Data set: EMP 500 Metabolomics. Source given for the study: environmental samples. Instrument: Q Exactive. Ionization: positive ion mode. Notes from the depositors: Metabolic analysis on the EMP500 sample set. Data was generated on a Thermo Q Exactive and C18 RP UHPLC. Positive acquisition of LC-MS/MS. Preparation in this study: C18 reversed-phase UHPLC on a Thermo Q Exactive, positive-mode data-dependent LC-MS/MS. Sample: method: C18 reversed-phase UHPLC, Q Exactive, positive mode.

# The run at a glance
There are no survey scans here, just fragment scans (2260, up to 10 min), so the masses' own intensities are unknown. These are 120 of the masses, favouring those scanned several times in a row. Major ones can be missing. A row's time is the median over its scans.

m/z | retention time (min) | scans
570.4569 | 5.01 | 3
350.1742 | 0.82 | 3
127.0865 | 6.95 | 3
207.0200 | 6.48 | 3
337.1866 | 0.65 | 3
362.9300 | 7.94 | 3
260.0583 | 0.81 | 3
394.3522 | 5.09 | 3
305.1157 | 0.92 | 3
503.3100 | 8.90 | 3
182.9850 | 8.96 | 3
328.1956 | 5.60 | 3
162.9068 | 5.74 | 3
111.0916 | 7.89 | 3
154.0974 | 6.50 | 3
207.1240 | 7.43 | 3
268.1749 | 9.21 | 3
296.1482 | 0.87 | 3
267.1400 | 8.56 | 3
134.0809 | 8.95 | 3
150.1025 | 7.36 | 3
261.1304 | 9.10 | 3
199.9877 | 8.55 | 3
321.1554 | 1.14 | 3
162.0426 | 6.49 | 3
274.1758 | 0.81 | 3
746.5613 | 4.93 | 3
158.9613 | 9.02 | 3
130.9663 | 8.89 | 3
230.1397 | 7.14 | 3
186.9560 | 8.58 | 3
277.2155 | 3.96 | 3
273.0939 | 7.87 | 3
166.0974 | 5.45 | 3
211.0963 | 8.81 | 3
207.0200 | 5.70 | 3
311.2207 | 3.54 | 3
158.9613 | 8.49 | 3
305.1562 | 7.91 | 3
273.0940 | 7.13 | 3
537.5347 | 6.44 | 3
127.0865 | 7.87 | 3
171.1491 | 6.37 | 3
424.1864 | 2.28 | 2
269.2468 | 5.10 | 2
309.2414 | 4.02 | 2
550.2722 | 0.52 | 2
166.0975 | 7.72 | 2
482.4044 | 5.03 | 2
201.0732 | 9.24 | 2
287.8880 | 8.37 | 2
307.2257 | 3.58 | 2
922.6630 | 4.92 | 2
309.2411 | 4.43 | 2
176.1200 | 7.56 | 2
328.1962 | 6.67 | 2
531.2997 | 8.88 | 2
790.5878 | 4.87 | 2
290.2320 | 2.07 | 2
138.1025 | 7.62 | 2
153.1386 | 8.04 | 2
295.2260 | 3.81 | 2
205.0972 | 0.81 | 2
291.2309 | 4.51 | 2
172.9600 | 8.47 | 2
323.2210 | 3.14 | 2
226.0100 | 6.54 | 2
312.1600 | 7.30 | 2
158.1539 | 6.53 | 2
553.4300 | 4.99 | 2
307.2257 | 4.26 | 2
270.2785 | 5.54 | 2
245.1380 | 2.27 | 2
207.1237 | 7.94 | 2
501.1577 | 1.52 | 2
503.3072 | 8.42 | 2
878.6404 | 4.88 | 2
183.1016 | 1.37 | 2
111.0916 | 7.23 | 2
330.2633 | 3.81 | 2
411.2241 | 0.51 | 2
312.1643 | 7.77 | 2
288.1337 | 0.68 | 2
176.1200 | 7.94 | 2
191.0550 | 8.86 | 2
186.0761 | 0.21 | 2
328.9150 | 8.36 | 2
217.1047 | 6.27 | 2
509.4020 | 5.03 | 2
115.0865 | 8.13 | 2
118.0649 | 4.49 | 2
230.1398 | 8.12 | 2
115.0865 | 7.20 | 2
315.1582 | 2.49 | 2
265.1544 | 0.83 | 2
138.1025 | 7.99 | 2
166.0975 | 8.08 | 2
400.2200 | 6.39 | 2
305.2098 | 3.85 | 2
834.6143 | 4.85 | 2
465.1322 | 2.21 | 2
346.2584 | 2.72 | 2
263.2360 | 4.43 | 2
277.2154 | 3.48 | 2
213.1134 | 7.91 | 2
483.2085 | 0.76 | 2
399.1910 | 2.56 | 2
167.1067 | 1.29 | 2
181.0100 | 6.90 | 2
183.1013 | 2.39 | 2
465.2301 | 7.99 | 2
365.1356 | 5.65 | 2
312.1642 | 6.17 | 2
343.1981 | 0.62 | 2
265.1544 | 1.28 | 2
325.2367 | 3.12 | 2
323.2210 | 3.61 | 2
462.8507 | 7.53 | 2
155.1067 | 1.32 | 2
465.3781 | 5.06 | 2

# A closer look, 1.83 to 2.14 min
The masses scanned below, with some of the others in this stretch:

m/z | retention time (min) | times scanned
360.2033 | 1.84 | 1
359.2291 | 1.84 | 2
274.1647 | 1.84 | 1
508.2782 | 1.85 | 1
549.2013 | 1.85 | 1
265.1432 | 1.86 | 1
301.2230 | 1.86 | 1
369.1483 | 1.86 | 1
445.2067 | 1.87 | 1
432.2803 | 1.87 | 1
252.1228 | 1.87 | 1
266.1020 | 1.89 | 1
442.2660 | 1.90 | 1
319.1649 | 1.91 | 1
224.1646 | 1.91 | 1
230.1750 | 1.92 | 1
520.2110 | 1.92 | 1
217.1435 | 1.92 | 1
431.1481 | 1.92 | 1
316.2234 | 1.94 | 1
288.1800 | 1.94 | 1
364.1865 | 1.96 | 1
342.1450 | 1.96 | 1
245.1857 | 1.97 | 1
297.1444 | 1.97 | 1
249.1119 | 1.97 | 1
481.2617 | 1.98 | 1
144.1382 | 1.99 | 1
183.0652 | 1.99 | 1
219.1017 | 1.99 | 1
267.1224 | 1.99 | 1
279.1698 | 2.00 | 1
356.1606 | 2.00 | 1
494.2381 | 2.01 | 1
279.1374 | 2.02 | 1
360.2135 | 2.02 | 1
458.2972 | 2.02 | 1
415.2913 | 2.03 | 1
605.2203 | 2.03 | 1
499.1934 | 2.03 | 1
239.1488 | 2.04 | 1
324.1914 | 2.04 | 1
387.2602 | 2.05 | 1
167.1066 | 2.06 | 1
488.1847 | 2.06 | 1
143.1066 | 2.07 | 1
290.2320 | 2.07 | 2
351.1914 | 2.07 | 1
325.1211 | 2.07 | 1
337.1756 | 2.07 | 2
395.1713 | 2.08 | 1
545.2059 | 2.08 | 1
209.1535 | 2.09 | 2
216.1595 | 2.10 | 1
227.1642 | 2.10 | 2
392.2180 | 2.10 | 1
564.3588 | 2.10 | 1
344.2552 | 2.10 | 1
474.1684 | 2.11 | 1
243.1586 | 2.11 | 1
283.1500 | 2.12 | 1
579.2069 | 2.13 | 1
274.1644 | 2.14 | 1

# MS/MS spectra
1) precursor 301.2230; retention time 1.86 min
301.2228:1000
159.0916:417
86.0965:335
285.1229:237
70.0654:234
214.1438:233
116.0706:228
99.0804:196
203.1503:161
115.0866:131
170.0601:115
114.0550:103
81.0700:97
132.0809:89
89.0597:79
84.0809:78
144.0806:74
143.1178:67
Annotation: Likely formula C14H28N4O3 ([M+H]+, ion C14H29N4O3+). Estimated probability 0.85. Class: Carboxylic acids and derivatives.
Peaks:
- 301.2228 = C14H29N4O3+ (precursor)
- 214.1438 = C11H20NO3+ loss of C3H9N3
- 203.1503 = C8H19N4O2+ loss of C6H10O
- 159.0916 = C10H11N2+
- 144.0806 = C10H10N+
- 143.1178 = C7H15N2O+
- 132.0809 = C9H10N+
- 116.0706 = C5H10NO2+
- 115.0866 = C5H11N2O+
- 114.0550 = C5H8NO2+
- 99.0804 = C6H11O+
- 86.0965 = C5H12N+
- 84.0809 = C5H10N+
- 81.0700 = C6H9+
- 70.0654 = C4H8N+

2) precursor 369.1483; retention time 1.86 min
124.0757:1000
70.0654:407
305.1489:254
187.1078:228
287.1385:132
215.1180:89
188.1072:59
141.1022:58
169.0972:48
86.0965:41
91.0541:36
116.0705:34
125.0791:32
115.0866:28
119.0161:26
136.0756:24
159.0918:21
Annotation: By mass alone: 70.0654 C4H8N+. Possible markers: 70.0654 (proline immonium). Tentative formulas, best first: C17H25N2O5S+ 0.13.

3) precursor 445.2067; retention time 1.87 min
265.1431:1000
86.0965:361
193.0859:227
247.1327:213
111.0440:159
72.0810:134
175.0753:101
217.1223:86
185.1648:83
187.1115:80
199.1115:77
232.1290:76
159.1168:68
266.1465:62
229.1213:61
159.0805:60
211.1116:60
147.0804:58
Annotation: Losses from the precursor: C6H12O6 to 265.1431. By mass alone: 159.1168 C12H15+, 86.0965 C5H12N+, 72.0810 C4H10N+. Possible markers: 86.0965 (leucine or isoleucine immonium). Tentative formulas, best first: C22H29N4O6+ 0.11.

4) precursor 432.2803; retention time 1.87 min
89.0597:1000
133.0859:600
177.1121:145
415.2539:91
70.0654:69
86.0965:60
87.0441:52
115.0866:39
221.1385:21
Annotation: Likely Nonaethylene glycol, OCCOCCOCCOCCOCCOCCOCCOCCOCCO (C18H38O10, [M+NH4]+). Estimated probability 0.87.
Chance of each structure for C18H38O10 [M+NH4]+:
- Nonaethylene glycol, OCCOCCOCCOCCOCCOCCOCCOCCOCCO 0.87
- something else 0.13
Peaks:
- 415.2539 = C18H39O10+ loss of NH3
- 177.1121 = C8H17O4+ from *CCOCCOCCOCCO
- 133.0859 = C6H13O3+ from *CCOCCOCCO
- 89.0597 = C4H9O2+ from *CCOCCO
- 87.0441 = C4H7O2+

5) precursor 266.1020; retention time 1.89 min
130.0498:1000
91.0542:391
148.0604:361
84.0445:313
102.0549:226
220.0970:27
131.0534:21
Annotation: [M+H]+, C13H15NO5, O=C(O)CCC(NC(=O)Cc1ccccc1)C(=O)O, N-Phenylacetylglutamic acid [level 2]. Belongs to Carboxylic acids and derivatives.
Peaks:
- 220.0970 = C12H14NO3+ loss of CH2O2
- 148.0604 = C5H10NO4+ from *NC(CCC(=O)O)C(=O)O
- 130.0498 = C5H8NO3+
- 102.0549 = C4H8NO2+
- 91.0542 = C7H7+ benzyl/tropylium
- 84.0445 = C4H6NO+

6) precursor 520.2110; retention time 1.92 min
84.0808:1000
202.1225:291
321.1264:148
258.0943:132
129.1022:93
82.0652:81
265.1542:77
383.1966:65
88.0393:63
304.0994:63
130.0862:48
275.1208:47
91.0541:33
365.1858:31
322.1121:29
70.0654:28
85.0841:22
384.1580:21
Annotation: By mass alone: 88.0393 C3H6NO2+, 84.0808 C5H10N+, 82.0652 C5H8N+. Possible markers: 84.0808 (lysine or pipecolate immonium). Tentative formulas, best first: C25H34N3O7S+ 0.19.

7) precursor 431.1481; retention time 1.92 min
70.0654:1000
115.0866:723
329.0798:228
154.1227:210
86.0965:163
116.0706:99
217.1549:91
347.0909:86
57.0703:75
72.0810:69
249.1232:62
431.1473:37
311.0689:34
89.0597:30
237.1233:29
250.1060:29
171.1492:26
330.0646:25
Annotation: By mass alone: 116.0706 C5H10NO2+, 115.0866 C5H11N2O+, 86.0965 C5H12N+, 72.0810 C4H10N+, 70.0654 C4H8N+, 57.0703 C4H9+. Possible markers: 86.0965 (leucine or isoleucine immonium), 70.0654 (proline immonium). Tentative formulas, best first: C18H27N2O8S+ 0.24.

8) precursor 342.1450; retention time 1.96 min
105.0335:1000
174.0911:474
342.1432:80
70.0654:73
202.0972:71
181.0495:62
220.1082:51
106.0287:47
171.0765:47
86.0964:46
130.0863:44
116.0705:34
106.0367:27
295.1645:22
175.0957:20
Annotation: Likely formula C18H19N3O4 ([M+H]+, ion C18H20N3O4+). Estimated probability 0.95. Class: Carboxylic acids and derivatives.
Chance of each structure for C18H19N3O4 [M+H]+:
- O=C(NCCCC(NC(=O)c1cccnc1)C(=O)O)c1ccccc1 (in silico) 0.14
- O=C(NCCCC(NC(=O)c1ccccc1)C(=O)O)c1cccnc1 (in silico) 0.11
- something else 0.75
Peaks:
- 342.1432 = C18H20N3O4+ (precursor)
- 220.1082 = C11H14N3O2+
- 202.0972 = C11H12N3O+
- 181.0495 = C9H9O4+
- 174.0911 = C11H12NO+
- 171.0765 = C7H11N2O3+
- 130.0863 = C6H12NO2+
- 106.0287 = C6H4NO+
- 105.0335 = C7H5O+
- 86.0964 = C5H12N+
- 70.0654 = C4H8N+

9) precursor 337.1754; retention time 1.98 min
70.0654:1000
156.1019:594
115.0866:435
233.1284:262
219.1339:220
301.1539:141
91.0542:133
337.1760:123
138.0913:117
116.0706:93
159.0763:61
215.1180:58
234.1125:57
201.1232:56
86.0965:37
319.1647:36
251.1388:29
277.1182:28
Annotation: Likely formula C17H24N2O5 ([M+H]+, ion C17H25N2O5+). This scan alone may not settle the call. Estimated probability 0.73.
Peaks:
- 337.1760 = C17H25N2O5+ (precursor)
- 301.1539 = C17H21N2O3+ loss of 2 H2O
- 234.1125 = C13H16NO3+
- 233.1284 = C13H17N2O2+
- 219.1339 = C9H19N2O4+
- 215.1180 = C13H15N2O+
- 201.1232 = C9H17N2O3+
- 159.0763 = C6H11N2O3+
- 156.1019 = C8H14NO2+
- 138.0913 = C8H12NO+
- 116.0706 = C5H10NO2+
- 115.0866 = C5H11N2O+
- 91.0542 = C7H7+
- 70.0654 = C4H8N+

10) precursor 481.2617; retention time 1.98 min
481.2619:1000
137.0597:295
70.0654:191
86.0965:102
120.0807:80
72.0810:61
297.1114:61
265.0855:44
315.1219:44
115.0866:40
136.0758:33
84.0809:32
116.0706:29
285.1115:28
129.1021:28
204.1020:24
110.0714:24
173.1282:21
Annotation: By mass alone: 120.0807 C8H10N+, 116.0706 C5H10NO2+, 115.0866 C5H11N2O+, 86.0965 C5H12N+, 84.0809 C5H10N+, 72.0810 C4H10N+, 70.0654 C4H8N+. Possible markers: 120.0807 (phenylalanine immonium), 70.0654 (proline immonium).

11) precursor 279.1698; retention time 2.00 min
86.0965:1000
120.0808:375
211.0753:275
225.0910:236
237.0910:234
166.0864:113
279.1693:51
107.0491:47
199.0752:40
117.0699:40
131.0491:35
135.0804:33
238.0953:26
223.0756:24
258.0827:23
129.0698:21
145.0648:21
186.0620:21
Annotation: Likely H-Leu-Phe-OH, CC(C)CC(N)C(=O)NC(Cc1ccccc1)C(=O)O or a close isomer (C15H22N2O3, [M+H]+). Estimated probability 0.75. Class: Carboxylic acids and derivatives.
Chance of each structure for C15H22N2O3 [M+H]+:
- H-Leu-Phe-OH, CC(C)CC(N)C(=O)NC(Cc1ccccc1)C(=O)O 0.37
- H-Ile-Phe, CCC(C)C(N)C(=O)NC(Cc1ccccc1)C(=O)O 0.03
- something else 0.60
Peaks:
- 279.1693 = C15H23N2O3+ (precursor)
- 166.0864 = C9H12NO2+
- 120.0808 = C8H10N+
- 107.0491 = C7H7O+
- 86.0965 = C5H12N+

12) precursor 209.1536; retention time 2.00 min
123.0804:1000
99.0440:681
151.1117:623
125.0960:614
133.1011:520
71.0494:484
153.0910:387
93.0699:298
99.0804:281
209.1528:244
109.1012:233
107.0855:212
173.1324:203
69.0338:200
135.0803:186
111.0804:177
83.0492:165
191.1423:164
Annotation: Ion formula C13H21O2+; adduct and structure open. Estimated probability 1.00.
Peaks:
- 209.1528 = C13H21O2+ (precursor)
- 191.1423 = C13H19O+ loss of H2O
- 173.1324 = C13H17+ loss of 2 H2O
- 153.0910 = C9H13O2+ loss of C4H8
- 151.1117 = C10H15O+ loss of C3H6O
- 135.0803 = C9H11O+ loss of C4H10O
- 133.1011 = C10H13+ loss of C3H8O2
- 125.0960 = C8H13O+ loss of C5H8O
- 123.0804 = C8H11O+ loss of C5H10O
- 111.0804 = C7H11O+ loss of C6H10O
- 109.1012 = C8H13+
- 107.0855 = C8H11+
- 99.0804 = C6H11O+
- 99.0440 = C5H7O2+
- 93.0699 = C7H9+
- 83.0492 = C5H7O+
- 71.0494 = C4H7O+
- 69.0338 = C4H5O+

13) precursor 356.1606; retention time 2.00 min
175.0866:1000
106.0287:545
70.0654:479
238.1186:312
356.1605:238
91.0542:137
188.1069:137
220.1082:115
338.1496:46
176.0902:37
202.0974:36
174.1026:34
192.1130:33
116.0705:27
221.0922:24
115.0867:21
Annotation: Likely formula C19H21N3O4 ([M+H]+, ion C19H22N3O4+). Estimated probability 0.97.
Peaks:
- 356.1605 = C19H22N3O4+ (precursor)
- 338.1496 = C19H20N3O3+ loss of H2O
- 238.1186 = C11H16N3O3+
- 220.1082 = C11H14N3O2+
- 188.1069 = C12H14NO+
- 175.0866 = C10H11N2O+
- 106.0287 = C6H4NO+
- 91.0542 = C7H7+
- 70.0654 = C4H8N+

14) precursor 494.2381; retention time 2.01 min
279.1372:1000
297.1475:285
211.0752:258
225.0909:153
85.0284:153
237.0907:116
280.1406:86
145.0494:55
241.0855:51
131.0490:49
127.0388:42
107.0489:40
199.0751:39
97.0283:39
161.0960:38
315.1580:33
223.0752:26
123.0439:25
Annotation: Likely formula C25H32O9 ([M+NH4]+, ion C25H36NO9+). Much of the strong signal is not assigned to this ion.

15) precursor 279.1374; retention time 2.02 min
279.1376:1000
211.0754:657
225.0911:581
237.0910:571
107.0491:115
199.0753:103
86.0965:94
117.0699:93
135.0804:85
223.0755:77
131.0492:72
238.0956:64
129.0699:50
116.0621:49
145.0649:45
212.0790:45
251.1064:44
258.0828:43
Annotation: Losses from the precursor: C3H6 to 237.0910, C4H8 to 223.0755, C5H8 to 211.0754. By mass alone: 129.0699 C10H9+, 117.0699 C9H9+, 86.0965 C5H12N+. Tentative formulas, best first: C11H23N2O4S+ 0.39.

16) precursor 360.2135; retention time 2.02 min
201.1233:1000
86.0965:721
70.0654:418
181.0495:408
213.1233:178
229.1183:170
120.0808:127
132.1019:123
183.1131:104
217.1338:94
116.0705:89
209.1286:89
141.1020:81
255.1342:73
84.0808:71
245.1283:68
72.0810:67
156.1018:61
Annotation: Likely formula C16H29N3O6 ([M+H]+, ion C16H30N3O6+). Estimated probability 0.94.
Chance of each structure for C16H29N3O6 [M+H]+:
- Ile-Asp-Ile, CCC(C)C(N)C(=O)NC(CC(=O)O)C(=O)NC(C(=O)O)C(C)CC 0.13
- Leu-Asp-Ile, CCC(C)C(NC(=O)C(CC(=O)O)NC(=O)C(N)CC(C)C)C(=O)O 0.08
- Ile-Asp-Leu, CCC(C)C(N)C(=O)NC(CC(=O)O)C(=O)NC(CC(C)C)C(=O)O 0.06
- Leu-Asp-Leu, CC(C)CC(N)C(=O)NC(CC(=O)O)C(=O)NC(CC(C)C)C(=O)O 0.06
- something else 0.67
Peaks:
- 255.1342 = C12H19N2O4+
- 245.1283 = C14H17N2O2+
- 229.1183 = C10H17N2O4+
- 217.1338 = C13H17N2O+
- 213.1233 = C10H17N2O3+
- 209.1286 = C11H17N2O2+
- 201.1233 = C9H17N2O3+
- 183.1131 = C9H15N2O2+
- 181.0495 = C9H9O4+
- 156.1018 = C8H14NO2+
- 141.1020 = C7H13N2O+
- 132.1019 = C6H14NO2+
- 120.0808 = C8H10N+
- 116.0705 = C5H10NO2+
- 86.0965 = C5H12N+
- 84.0808 = C5H10N+
- 72.0810 = C4H10N+
- 70.0654 = C4H8N+

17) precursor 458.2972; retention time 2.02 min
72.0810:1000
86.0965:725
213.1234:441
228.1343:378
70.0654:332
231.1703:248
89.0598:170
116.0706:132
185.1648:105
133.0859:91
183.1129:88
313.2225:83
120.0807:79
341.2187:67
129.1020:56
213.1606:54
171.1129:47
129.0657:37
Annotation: Likely formula C21H39N5O6 ([M+H]+, ion C21H40N5O6+). Estimated probability 0.86.
Peaks:
- 341.2187 = C16H29N4O4+
- 313.2225 = C15H29N4O3+
- 231.1703 = C11H23N2O3+
- 228.1343 = C10H18N3O3+
- 213.1606 = C11H21N2O2+
- 213.1234 = C10H17N2O3+
- 185.1648 = C10H21N2O+
- 183.1129 = C9H15N2O2+
- 171.1129 = C8H15N2O2+
- 129.1020 = C6H13N2O+
- 120.0807 = C8H10N+
- 116.0706 = C5H10NO2+
- 86.0965 = C5H12N+
- 72.0810 = C4H10N+
- 70.0654 = C4H8N+

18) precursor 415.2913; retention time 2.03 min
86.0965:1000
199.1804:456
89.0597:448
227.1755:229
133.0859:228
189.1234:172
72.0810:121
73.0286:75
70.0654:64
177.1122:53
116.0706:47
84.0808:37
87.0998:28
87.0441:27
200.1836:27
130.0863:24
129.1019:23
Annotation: Best ion formula, uncertain: C20H39N4O5+. Estimated probability 0.51.
Peaks:
- 227.1755 = C12H23N2O2+
- 199.1804 = C11H23N2O+
- 189.1234 = C8H17N2O3+
- 116.0706 = C5H10NO2+
- 86.0965 = C5H12N+
- 73.0286 = C3H5O2+
- 72.0810 = C4H10N+
- 70.0654 = C4H8N+

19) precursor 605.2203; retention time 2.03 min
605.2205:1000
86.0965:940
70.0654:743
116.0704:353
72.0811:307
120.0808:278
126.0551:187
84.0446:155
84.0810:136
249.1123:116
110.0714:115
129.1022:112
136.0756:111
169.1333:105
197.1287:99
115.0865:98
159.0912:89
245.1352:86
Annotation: By mass alone: 159.0912 C10H11N2+, 126.0551 C6H8NO2+, 120.0808 C8H10N+, 116.0704 C5H10NO2+, 115.0865 C5H11N2O+, 86.0965 C5H12N+, 84.0810 C5H10N+, 84.0446 C4H6NO+, 72.0811 C4H10N+, 70.0654 C4H8N+. Possible markers: 120.0808 (phenylalanine immonium), 86.0965 (leucine or isoleucine immonium), 84.0446 (glutamate or glutamine fragment).

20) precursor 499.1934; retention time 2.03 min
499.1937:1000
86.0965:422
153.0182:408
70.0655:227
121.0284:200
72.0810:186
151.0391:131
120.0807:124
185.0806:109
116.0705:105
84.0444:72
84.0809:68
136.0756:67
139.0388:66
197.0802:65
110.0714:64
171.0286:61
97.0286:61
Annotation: Elutes with scan 14, and the two masses fit one molecule, C25H32O9, as [M+NH4]+ there and [M+Na]+ here. Without that clue: By mass alone: 120.0807 C8H10N+, 116.0705 C5H10NO2+, 97.0286 C5H5O2+, 86.0965 C5H12N+, 84.0809 C5H10N+, 84.0444 C4H6NO+, 72.0810 C4H10N+, 70.0655 C4H8N+. Possible markers: 120.0807 (phenylalanine immonium), 84.0809 (lysine or pipecolate immonium), 84.0444 (glutamate or glutamine fragment).

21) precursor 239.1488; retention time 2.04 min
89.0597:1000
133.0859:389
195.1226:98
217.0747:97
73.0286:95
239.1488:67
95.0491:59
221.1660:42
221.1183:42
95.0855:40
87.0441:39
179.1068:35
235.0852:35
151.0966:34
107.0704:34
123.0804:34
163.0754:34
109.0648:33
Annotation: Likely pentaethylene glycol, OCCOCCOCCOCCOCCO (C10H22O6, [M+H]+). Estimated probability 0.76.
Chance of each structure for C10H22O6 [M+H]+:
- pentaethylene glycol, OCCOCCOCCOCCOCCO 0.76
- something else 0.24
Peaks:
- 239.1488 = C10H23O6+ (precursor)
- 195.1226 = C8H19O5+ loss of C2H4O
- 133.0859 = C6H13O3+ from *CCOCCOCCO
- 95.0855 = C7H11+
- 95.0491 = C6H7O+
- 89.0597 = C4H9O2+ from *CCOCCO
- 73.0286 = C3H5O2+

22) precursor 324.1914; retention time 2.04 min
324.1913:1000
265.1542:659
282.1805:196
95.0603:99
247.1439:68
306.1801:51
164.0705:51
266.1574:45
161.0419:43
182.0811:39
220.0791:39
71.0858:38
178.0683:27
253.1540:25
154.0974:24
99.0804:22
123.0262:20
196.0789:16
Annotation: Best ion formula, uncertain: C16H26N3O4+. Estimated probability 0.83.
Peaks:
- 324.1913 = C16H26N3O4+ (precursor)
- 306.1801 = C16H24N3O3+ loss of H2O
- 282.1805 = C14H24N3O3+ loss of C2H2O
- 265.1542 = C14H21N2O3+ loss of C2H5NO
- 247.1439 = C14H19N2O2+ loss of C2H7NO2
- 182.0811 = C9H12NO3+
- 164.0705 = C9H10NO2+
- 95.0603 = C5H7N2+
- 71.0858 = C5H11+

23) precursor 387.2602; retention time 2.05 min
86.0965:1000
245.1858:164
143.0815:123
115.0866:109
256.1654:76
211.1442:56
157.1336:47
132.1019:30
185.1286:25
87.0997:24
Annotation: Likely formula C18H34N4O5 ([M+H]+, ion C18H35N4O5+). Estimated probability 0.87.
Peaks:
- 256.1654 = C12H22N3O3+
- 245.1858 = C12H25N2O3+
- 211.1442 = C11H19N2O2+
- 157.1336 = C8H17N2O+
- 143.0815 = C6H11N2O2+
- 115.0866 = C5H11N2O+
- 86.0965 = C5H12N+

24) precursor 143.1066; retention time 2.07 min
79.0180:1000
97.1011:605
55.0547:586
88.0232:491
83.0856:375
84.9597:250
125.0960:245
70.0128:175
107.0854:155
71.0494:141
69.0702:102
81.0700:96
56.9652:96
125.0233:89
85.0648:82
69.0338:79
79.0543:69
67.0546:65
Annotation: Likely formula C8H14O2 ([M+H]+, ion C8H15O2+). Estimated probability 0.85.
Peaks:
- 125.0960 = C8H13O+ loss of H2O
- 107.0854 = C8H11+ loss of 2 H2O
- 97.1011 = C7H13+ loss of CH2O2
- 85.0648 = C5H9O+ loss of C3H6O
- 83.0856 = C6H11+ loss of C2H4O2
- 81.0700 = C6H9+ loss of C2H6O2
- 79.0543 = C6H7+
- 71.0494 = C4H7O+ loss of C4H8O
- 69.0702 = C5H9+ loss of C3H6O2
- 69.0338 = C4H5O+ loss of C4H10O
- 67.0546 = C5H7+ loss of C3H8O2
- 55.0547 = C4H7+ loss of C4H8O2

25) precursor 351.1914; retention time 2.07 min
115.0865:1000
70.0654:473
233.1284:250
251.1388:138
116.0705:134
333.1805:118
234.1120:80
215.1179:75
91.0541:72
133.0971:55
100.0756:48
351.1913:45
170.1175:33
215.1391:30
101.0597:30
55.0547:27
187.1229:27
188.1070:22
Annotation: Ion C18H27N2O5+; neutral C18H26N2O5, RDBE 7; structure open.
Peaks:
- 351.1913 = C18H27N2O5+ (precursor)
- 333.1805 = C18H25N2O4+ loss of H2O
- 251.1388 = C13H19N2O3+
- 234.1120 = C13H16NO3+
- 233.1284 = C13H17N2O2+
- 215.1179 = C13H15N2O+
- 133.0971 = C5H13N2O2+
- 116.0705 = C5H10NO2+
- 115.0865 = C5H11N2O+
- 100.0756 = C5H10NO+
- 91.0541 = C7H7+
- 70.0654 = C4H8N+

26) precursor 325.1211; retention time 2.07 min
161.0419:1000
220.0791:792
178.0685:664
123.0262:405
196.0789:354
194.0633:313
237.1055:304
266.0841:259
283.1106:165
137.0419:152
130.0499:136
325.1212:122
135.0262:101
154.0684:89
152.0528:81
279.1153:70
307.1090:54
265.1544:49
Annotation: Likely formula C15H20N2O4S ([M+H]+, ion C15H21N2O4S+). Estimated probability 0.80.
Peaks:
- 325.1212 = C15H21N2O4S+ (precursor)
- 283.1106 = C13H19N2O3S+ loss of C2H2O
- 279.1153 = C14H19N2O2S+ loss of CH2O2
- 266.0841 = C13H16NO3S+ loss of C2H5NO
- 265.1544 = C14H21N2O3+ loss of COS
- 237.1055 = C12H17N2OS+ loss of C3H4O3
- 220.0791 = C12H14NOS+
- 196.0789 = C10H14NOS+
- 194.0633 = C10H12NOS+
- 178.0685 = C10H12NS+
- 161.0419 = C10H9S+
- 154.0684 = C8H12NS+
- 152.0528 = C8H10NS+
- 137.0419 = C8H9S+
- 135.0262 = C8H7S+
- 130.0499 = C5H8NO3+
- 123.0262 = C7H7S+

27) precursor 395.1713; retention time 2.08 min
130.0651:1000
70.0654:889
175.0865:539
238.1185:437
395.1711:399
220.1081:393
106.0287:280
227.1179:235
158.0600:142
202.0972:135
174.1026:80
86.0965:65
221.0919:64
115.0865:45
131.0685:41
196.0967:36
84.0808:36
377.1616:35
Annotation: Likely formula C21H22N4O4 ([M+H]+, ion C21H23N4O4+). Estimated probability 0.84. Class: Carboxylic acids and derivatives.
Peaks:
- 395.1711 = C21H23N4O4+ (precursor)
- 238.1185 = C11H16N3O3+
- 227.1179 = C14H15N2O+
- 221.0919 = C11H13N2O3+
- 220.1081 = C11H14N3O2+
- 202.0972 = C11H12N3O+
- 175.0865 = C10H11N2O+
- 174.1026 = C10H12N3+
- 158.0600 = C10H8NO+
- 130.0651 = C9H8N+
- 115.0865 = C5H11N2O+
- 106.0287 = C6H4NO+
- 86.0965 = C5H12N+
- 70.0654 = C4H8N+

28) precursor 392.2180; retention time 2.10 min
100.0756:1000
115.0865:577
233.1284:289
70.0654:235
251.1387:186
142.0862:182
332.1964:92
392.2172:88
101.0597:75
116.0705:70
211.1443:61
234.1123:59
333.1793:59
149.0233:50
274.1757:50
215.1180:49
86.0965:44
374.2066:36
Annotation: Likely formula C20H29N3O5 ([M+H]+, ion C20H30N3O5+). Estimated probability 0.80.
Peaks:
- 392.2172 = C20H30N3O5+ (precursor)
- 333.1793 = C18H25N2O4+ loss of C2H5NO
- 332.1964 = C18H26N3O3+ loss of C2H4O2
- 274.1757 = C12H24N3O4+
- 251.1387 = C13H19N2O3+
- 234.1123 = C13H16NO3+
- 233.1284 = C13H17N2O2+
- 215.1180 = C13H15N2O+
- 211.1443 = C11H19N2O2+
- 149.0233 = C8H5O3+
- 142.0862 = C7H12NO2+
- 116.0705 = C5H10NO2+
- 115.0865 = C5H11N2O+
- 101.0597 = C5H9O2+
- 100.0756 = C5H10NO+
- 86.0965 = C5H12N+
- 70.0654 = C4H8N+

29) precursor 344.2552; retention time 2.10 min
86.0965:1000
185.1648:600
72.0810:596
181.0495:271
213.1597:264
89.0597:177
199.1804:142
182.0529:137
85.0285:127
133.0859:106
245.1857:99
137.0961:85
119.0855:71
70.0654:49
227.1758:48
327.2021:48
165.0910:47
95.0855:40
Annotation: Likely formula C17H33N3O4 ([M+H]+, ion C17H34N3O4+). Estimated probability 0.94. Class: Polypeptides.
Chance of each structure for C17H33N3O4 [M+H]+:
- Val-Ile-Ile, CCC(C)C(NC(=O)C(NC(=O)C(N)C(C)C)C(C)CC)C(=O)O 0.06
- Val-Ile-Leu, CCC(C)C(NC(=O)C(N)C(C)C)C(=O)NC(CC(C)C)C(=O)O 0.04
- Val-Leu-Ile, CCC(C)C(NC(=O)C(CC(C)C)NC(=O)C(N)C(C)C)C(=O)O 0.03
- something else 0.87
Peaks:
- 245.1857 = C12H25N2O3+ loss of C5H9NO
- 227.1758 = C12H23N2O2+
- 213.1597 = C11H21N2O2+
- 199.1804 = C11H23N2O+
- 185.1648 = C10H21N2O+
- 181.0495 = C9H9O4+
- 165.0910 = C10H13O2+
- 137.0961 = C9H13O+
- 119.0855 = C9H11+
- 95.0855 = C7H11+
- 86.0965 = C5H12N+
- 85.0285 = C4H5O2+
- 72.0810 = C4H10N+
- 70.0654 = C4H8N+

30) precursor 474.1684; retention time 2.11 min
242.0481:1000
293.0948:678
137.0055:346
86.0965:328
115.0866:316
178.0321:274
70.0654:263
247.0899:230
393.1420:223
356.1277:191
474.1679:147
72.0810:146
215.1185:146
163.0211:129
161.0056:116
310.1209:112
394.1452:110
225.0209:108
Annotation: Best ion formula, uncertain: C23H28N3O6S+. Estimated probability 0.57.
Peaks:
- 474.1679 = C23H28N3O6S+ (precursor)
- 393.1420 = C22H21N2O5+
- 356.1277 = C15H22N3O5S+
- 247.0899 = C13H15N2OS+
- 242.0481 = C10H12NO4S+
- 225.0209 = C10H9O4S+
- 215.1185 = C13H15N2O+
- 178.0321 = C9H8NOS+
- 163.0211 = C9H7OS+
- 161.0056 = C9H5OS+
- 137.0055 = C7H5OS+
- 115.0866 = C5H11N2O+
- 86.0965 = C5H12N+
- 72.0810 = C4H10N+
- 70.0654 = C4H8N+

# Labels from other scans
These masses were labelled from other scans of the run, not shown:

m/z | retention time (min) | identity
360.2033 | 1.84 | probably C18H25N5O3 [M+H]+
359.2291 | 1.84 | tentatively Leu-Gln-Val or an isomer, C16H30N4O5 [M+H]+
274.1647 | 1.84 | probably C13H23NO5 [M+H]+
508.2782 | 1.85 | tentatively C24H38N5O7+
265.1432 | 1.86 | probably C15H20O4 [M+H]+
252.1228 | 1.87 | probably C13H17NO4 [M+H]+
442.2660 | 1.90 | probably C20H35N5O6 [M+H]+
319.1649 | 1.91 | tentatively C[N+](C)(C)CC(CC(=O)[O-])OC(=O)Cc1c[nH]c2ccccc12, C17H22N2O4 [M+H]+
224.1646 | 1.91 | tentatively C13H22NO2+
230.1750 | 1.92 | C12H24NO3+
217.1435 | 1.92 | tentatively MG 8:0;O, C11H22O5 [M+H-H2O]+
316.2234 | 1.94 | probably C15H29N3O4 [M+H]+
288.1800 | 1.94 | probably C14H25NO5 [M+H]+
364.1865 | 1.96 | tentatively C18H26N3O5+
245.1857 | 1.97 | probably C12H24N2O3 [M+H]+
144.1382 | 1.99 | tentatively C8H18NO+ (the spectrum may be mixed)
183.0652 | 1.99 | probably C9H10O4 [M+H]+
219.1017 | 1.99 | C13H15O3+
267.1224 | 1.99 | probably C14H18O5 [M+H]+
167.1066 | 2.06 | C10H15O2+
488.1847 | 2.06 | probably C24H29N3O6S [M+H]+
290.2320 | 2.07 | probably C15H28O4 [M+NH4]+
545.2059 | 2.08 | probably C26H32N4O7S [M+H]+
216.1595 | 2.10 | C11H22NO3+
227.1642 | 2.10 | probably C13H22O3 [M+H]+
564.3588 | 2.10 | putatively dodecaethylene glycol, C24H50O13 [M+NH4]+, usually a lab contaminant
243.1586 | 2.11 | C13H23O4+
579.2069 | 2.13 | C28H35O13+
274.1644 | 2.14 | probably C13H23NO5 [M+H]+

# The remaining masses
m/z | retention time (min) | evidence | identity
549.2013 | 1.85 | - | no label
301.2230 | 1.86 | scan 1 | probably C14H28N4O3 [M+H]+
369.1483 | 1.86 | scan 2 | no label
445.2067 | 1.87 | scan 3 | no label
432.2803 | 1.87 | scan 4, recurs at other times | likely Nonaethylene glycol, C18H38O10 [M+NH4]+, usually a lab contaminant (perhaps background, or a peak's tail)
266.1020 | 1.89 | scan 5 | putatively N-Phenylacetylglutamic acid, C13H15NO5 [M+H]+
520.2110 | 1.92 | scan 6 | no label
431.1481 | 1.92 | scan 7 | no label
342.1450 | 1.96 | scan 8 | probably C18H19N3O4 [M+H]+
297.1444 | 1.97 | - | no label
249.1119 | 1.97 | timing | probably [M+H-H2O]+ of the molecule that gives 267.1224 (C14H18O5)
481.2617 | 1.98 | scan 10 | no label
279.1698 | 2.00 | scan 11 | likely H-Leu-Phe-OH or an isomer, C15H22N2O3 [M+H]+
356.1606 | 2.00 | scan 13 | probably C19H21N3O4 [M+H]+
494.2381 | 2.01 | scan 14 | probably C25H32O9 [M+NH4]+ (the spectrum may be mixed)
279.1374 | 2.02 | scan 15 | no label
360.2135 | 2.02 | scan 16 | probably C16H29N3O6 [M+H]+
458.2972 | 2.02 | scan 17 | probably C21H39N5O6 [M+H]+
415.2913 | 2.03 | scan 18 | tentatively C20H39N4O5+
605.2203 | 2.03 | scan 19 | no label
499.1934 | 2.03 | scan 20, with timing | probably [M+Na]+ of the molecule that gives 494.2381 (C25H32O9)
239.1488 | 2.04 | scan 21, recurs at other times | likely pentaethylene glycol, C10H22O6 [M+H]+, usually a lab contaminant (perhaps background, or a peak's tail)
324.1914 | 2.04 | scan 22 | tentatively C16H26N3O4+
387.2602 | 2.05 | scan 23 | probably C18H34N4O5 [M+H]+
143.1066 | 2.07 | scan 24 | probably C8H14O2 [M+H]+
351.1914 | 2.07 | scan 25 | C18H27N2O5+
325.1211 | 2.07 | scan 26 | probably C15H20N2O4S [M+H]+
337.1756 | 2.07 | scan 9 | probably C17H24N2O5 [M+H]+
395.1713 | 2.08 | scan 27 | probably C21H22N4O4 [M+H]+
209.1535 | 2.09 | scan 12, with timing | probably [M+H-H2O]+ of the molecule that gives 227.1642 (C13H22O3)
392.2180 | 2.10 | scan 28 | probably C20H29N3O5 [M+H]+
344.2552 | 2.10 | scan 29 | probably C17H33N3O4 [M+H]+
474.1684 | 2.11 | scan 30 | tentatively C23H28N3O6S+
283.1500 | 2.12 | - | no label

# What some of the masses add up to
- At 1.99 min, 2 masses probably come from one molecule, C14H18O5: 267.1224 [M+H]+ and 249.1119 [M+H-H2O]+.
- At 2.01 min, 2 masses probably come from one molecule, C25H32O9: 494.2381 [M+NH4]+ and 499.1934 [M+Na]+.
- At 2.10 min, 2 masses probably come from one molecule, C13H22O3: 227.1642 [M+H]+ and 209.1535 [M+H-H2O]+.